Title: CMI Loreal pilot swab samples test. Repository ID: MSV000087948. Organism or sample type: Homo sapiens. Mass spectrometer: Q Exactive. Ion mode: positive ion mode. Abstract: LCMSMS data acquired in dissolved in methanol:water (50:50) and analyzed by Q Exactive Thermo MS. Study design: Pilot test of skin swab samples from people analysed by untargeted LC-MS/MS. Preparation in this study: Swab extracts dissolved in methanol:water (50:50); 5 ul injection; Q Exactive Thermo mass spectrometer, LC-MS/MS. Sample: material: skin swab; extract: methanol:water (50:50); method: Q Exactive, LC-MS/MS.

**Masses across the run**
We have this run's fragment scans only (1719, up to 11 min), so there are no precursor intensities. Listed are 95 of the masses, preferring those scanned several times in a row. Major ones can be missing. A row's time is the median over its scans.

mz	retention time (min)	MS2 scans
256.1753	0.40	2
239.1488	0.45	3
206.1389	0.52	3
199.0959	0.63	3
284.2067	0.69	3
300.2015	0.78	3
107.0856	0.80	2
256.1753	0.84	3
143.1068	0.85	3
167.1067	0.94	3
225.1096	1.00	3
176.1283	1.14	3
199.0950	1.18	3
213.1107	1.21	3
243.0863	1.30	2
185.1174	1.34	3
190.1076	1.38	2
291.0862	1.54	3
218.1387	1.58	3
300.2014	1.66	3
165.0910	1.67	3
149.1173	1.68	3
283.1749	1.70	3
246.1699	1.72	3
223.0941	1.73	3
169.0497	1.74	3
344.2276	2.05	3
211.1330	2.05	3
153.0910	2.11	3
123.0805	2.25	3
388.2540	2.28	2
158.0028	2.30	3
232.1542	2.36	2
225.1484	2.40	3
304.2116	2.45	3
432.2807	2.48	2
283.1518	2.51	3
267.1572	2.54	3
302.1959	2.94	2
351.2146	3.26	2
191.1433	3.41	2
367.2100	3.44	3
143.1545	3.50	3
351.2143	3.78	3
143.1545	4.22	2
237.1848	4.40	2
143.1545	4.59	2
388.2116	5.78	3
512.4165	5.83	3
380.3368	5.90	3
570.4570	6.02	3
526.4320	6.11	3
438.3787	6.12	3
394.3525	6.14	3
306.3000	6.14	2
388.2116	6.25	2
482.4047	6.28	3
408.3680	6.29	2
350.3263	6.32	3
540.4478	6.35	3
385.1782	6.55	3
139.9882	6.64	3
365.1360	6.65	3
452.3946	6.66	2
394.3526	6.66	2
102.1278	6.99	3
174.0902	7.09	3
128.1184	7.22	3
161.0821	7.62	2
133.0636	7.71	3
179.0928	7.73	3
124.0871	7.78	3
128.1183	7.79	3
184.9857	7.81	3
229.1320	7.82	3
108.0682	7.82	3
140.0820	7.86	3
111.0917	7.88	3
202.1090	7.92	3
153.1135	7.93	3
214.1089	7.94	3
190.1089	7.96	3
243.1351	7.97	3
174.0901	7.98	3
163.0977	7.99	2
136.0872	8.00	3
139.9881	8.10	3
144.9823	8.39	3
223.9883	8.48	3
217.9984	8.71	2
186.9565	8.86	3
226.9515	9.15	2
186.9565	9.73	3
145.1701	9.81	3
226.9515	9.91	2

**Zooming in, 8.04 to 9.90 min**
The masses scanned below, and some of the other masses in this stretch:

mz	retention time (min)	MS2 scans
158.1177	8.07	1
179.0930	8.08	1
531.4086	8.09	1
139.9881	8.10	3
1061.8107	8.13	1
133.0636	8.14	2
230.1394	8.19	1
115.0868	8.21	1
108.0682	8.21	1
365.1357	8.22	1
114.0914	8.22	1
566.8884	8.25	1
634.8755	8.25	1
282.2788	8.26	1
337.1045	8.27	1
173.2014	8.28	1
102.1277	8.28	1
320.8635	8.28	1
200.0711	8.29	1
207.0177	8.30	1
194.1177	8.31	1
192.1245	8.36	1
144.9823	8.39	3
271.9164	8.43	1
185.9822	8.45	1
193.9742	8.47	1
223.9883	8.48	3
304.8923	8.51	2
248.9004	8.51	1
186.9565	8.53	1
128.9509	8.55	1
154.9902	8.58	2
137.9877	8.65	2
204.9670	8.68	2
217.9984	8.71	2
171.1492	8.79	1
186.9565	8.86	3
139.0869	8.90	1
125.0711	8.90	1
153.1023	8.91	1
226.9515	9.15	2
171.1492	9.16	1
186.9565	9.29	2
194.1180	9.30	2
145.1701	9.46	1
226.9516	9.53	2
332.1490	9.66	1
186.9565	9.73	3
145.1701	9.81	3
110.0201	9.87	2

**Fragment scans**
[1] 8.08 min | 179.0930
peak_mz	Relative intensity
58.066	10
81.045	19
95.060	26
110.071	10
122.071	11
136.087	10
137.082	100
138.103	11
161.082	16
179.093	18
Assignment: C8H11N4O+; most likely C8H10N4O as [M+H]+. No structure assigned.
Peak formulas, by exact mass:
- 58.066 = C3H8N+
- 81.045 = C4H5N2+
- 95.060 = C5H7N2+
- 110.071 = C5H8N3+
- 122.071 = C6H8N3+
- 136.087 = C7H10N3+
- 137.082 = C6H9N4+
- 161.082 = C8H9N4+
- 179.093 = C8H11N4O+ precursor

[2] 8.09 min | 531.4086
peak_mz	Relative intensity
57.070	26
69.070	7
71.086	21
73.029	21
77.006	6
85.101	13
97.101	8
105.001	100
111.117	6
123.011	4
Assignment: [M+H]+ of C30H58O5S; probably CCCCCCCCCCCCOC(=O)CCSCCC(=O)OCCCCCCC(O)CCCCC or a near isomer. Likely class: Carboxylic acids and derivatives.
Peak formulas, by exact mass:
- 57.070 = C4H9+
- 69.070 = C5H9+
- 71.086 = C5H11+
- 73.029 = C3H5O2+
- 77.006 = C2H5OS+
- 85.101 = C6H13+
- 97.101 = C7H13+
- 105.001 = C3H5O2S+
- 111.117 = C8H15+
- 123.011 = C3H7O3S+

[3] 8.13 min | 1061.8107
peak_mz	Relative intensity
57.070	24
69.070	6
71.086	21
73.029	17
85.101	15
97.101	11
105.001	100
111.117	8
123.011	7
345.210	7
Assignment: Elutes with scan 2, and the two masses fit one molecule, C30H58O5S, as [M+H]+ there and [2M+H]+ here. That would make the ion C60H117O10S2+.
Possible structures for C30H58O5S [2M+H]+ (probability):
- Didodecyl 3,3'-sulphinylbispropionate, CCCCCCCCCCCCOC(=O)CC[S+]([O-])CCC(=O)OCCCCCCCCCCCC: 0.21
- CCCCCCCCCCCCOC(=O)CCSCCC(=O)OCCCCCCCCCCCCO (in silico): 0.06
- CCCCCCCCCCCCOC(=O)CCSCCC(OCCCCCCCCCCCC)=[O+][O-]: 0.04
- not listed: 0.69
Peak formulas, by exact mass:
- 57.070 = C4H9+
- 69.070 = C5H9+
- 71.086 = C5H11+
- 73.029 = C3H5O2+
- 85.101 = C6H13+
- 97.101 = C7H13+
- 105.001 = C3H5O2S+
- 111.117 = C8H15+
- 123.011 = C3H7O3S+
- 345.210 = C18H33O4S+

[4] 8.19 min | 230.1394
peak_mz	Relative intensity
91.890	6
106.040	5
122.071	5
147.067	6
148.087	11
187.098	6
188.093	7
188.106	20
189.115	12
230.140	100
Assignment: Ion formula probably C12H16N5+. The call may need more than this one scan.
Peak formulas, by exact mass:
- 106.040 = C5H4N3+
- 122.071 = C6H8N3+
- 147.067 = C7H7N4+
- 148.087 = C8H10N3+
- 187.098 = C10H11N4+
- 188.093 = C9H10N5+
- 188.106 = C10H12N4+•
- 230.140 = C12H16N5+ precursor

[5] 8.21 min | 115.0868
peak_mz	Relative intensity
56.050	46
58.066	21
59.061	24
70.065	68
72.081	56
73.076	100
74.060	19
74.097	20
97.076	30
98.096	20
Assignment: C5H11N2O+; most likely C5H10N2O as [M+H]+. No structure assigned.
Peak formulas, by exact mass:
- 56.050 = C3H6N+
- 58.066 = C3H8N+
- 59.061 = C2H7N2+
- 70.065 = C4H8N+
- 72.081 = C4H10N+
- 73.076 = C3H9N2+
- 74.060 = C3H8NO+
- 97.076 = C5H9N2+

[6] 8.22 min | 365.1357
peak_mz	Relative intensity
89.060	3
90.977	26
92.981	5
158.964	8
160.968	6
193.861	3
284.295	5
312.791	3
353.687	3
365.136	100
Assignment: The ion is C20H22NaO5+. This ion alone may not settle the call.

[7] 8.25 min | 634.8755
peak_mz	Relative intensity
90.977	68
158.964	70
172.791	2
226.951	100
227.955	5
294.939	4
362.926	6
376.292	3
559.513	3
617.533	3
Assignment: Likely salt cluster ion.

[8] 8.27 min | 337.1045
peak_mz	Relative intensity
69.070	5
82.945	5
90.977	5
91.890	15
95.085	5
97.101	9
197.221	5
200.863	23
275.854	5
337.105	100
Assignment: The ion is C18H18NaO5+. This ion alone may not settle the call.

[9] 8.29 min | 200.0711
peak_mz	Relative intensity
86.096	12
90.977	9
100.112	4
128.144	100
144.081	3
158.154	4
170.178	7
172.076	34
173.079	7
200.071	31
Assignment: Losses from the precursor: CO to 172.076. Formula: undetermined. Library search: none.

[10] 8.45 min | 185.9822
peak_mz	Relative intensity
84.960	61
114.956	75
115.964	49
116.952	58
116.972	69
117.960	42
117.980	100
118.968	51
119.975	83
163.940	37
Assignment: Likely inorganic or metal-containing ion.

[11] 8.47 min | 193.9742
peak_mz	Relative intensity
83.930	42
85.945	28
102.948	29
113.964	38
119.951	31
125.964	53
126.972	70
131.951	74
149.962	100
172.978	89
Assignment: Likely inorganic or metal-containing ion.

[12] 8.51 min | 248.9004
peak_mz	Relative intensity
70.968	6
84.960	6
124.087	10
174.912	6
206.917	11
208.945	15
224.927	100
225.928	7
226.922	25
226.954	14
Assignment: Likely inorganic or metal-containing ion.

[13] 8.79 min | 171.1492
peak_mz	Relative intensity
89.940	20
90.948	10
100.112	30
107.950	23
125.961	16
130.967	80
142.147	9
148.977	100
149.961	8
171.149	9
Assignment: C9H19N2O+; most likely C9H18N2O as [M+H]+. No structure assigned. Much of the strong signal is not assigned to this ion.

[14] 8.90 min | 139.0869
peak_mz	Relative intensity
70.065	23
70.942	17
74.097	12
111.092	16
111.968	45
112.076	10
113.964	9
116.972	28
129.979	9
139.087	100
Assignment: Ion formula probably C7H11N2O+. The call may need more than this one scan.

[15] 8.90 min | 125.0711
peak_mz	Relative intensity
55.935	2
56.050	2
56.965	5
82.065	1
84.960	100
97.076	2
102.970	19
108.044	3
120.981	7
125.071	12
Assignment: Ion formula probably C6H9N2O+. The call may need more than this one scan. Much of the strong signal is not assigned to this ion.

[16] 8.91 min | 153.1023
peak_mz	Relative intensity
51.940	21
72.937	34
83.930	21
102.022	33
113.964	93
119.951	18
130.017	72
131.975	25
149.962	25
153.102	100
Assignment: Formula: undetermined. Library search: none.

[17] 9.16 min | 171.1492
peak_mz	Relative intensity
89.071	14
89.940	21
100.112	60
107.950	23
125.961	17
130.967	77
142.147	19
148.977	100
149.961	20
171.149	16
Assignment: C9H19N2O+; most likely C9H18N2O as [M+H]+. No structure assigned. Much of the strong signal is not assigned to this ion.

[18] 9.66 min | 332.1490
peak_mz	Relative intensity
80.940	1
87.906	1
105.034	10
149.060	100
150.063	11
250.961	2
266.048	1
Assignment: [M+NH4]+ of C18H18O5; probably Diethylene glycol dibenzoate, O=C(OCCOCCOC(=O)c1ccccc1)c1ccccc1 or a near isomer. Likely class: Benzene and substituted derivatives.
Possible structures for C18H18O5 [M+NH4]+ (probability):
- Diethylene glycol dibenzoate, O=C(OCCOCCOC(=O)c1ccccc1)c1ccccc1: 0.49
- not listed: 0.51
Peak formulas, by exact mass:
- 105.034 = C7H5O+
- 149.060 = C9H9O2+

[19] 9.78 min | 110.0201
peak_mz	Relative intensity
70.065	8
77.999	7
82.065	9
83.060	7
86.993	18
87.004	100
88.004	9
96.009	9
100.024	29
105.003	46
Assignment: Likely inorganic or metal-containing ion.

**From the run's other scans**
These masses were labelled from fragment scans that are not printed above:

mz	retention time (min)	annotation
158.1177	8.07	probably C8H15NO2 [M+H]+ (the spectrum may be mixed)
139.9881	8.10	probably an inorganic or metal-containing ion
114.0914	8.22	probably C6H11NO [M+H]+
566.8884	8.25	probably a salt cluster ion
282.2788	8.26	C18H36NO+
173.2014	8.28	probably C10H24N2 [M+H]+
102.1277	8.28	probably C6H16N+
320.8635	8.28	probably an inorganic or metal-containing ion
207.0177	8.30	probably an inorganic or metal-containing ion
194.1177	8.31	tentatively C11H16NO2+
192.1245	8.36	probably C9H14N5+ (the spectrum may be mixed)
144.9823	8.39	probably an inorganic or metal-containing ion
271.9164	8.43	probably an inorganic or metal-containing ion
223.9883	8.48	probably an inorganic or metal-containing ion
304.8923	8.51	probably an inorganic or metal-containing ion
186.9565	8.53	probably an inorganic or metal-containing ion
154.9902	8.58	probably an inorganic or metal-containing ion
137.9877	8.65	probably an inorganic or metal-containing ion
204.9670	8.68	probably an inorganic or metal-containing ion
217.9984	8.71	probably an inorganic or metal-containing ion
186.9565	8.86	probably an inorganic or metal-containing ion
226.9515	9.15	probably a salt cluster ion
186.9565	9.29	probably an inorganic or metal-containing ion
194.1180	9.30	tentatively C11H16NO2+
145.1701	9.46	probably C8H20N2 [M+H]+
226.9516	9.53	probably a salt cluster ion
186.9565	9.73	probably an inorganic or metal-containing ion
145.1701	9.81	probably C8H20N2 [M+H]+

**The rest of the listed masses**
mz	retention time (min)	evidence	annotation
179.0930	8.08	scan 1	probably C8H10N4O [M+H]+
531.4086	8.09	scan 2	likely CCCCCCCCCCCCOC(=O)CCSCCC(=O)OCCCCCCC(O)CCCCC or an isomer, C30H58O5S [M+H]+, usually a lab contaminant
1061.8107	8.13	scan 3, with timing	probably [2M+H]+ of the molecule that gives 531.4086 (likely CCCCCCCCCCCCOC(=O)CCSCCC(=O)OCCCCCCC(O)CCCCC or an isomer), usually a lab contaminant
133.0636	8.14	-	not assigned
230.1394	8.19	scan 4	tentatively C12H16N5+
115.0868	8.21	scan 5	probably C5H10N2O [M+H]+
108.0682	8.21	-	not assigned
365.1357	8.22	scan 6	probably C20H22NaO5+
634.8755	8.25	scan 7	probably a salt cluster ion
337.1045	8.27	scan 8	probably C18H18NaO5+
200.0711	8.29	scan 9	not assigned
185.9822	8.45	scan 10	probably an inorganic or metal-containing ion
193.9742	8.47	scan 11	probably an inorganic or metal-containing ion
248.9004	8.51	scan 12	probably an inorganic or metal-containing ion
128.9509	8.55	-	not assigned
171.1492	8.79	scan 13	probably C9H18N2O [M+H]+ (the spectrum may be mixed)
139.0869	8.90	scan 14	tentatively C7H11N2O+
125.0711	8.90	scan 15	tentatively C6H9N2O+ (the spectrum may be mixed)
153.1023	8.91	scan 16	not assigned
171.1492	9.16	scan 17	probably C9H18N2O [M+H]+ (the spectrum may be mixed)
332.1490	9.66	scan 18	likely Diethylene glycol dibenzoate or an isomer, C18H18O5 [M+NH4]+, usually a lab contaminant
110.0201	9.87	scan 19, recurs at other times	probably an inorganic or metal-containing ion (perhaps background, or a peak's tail)

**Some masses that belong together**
- At 8.09 min, 2 masses probably come from one molecule, likely CCCCCCCCCCCCOC(=O)CCSCCC(=O)OCCCCCCC(O)CCCCC or an isomer (C30H58O5S), usually a lab contaminant: 531.4086 [M+H]+ and 1061.8107 [2M+H]+.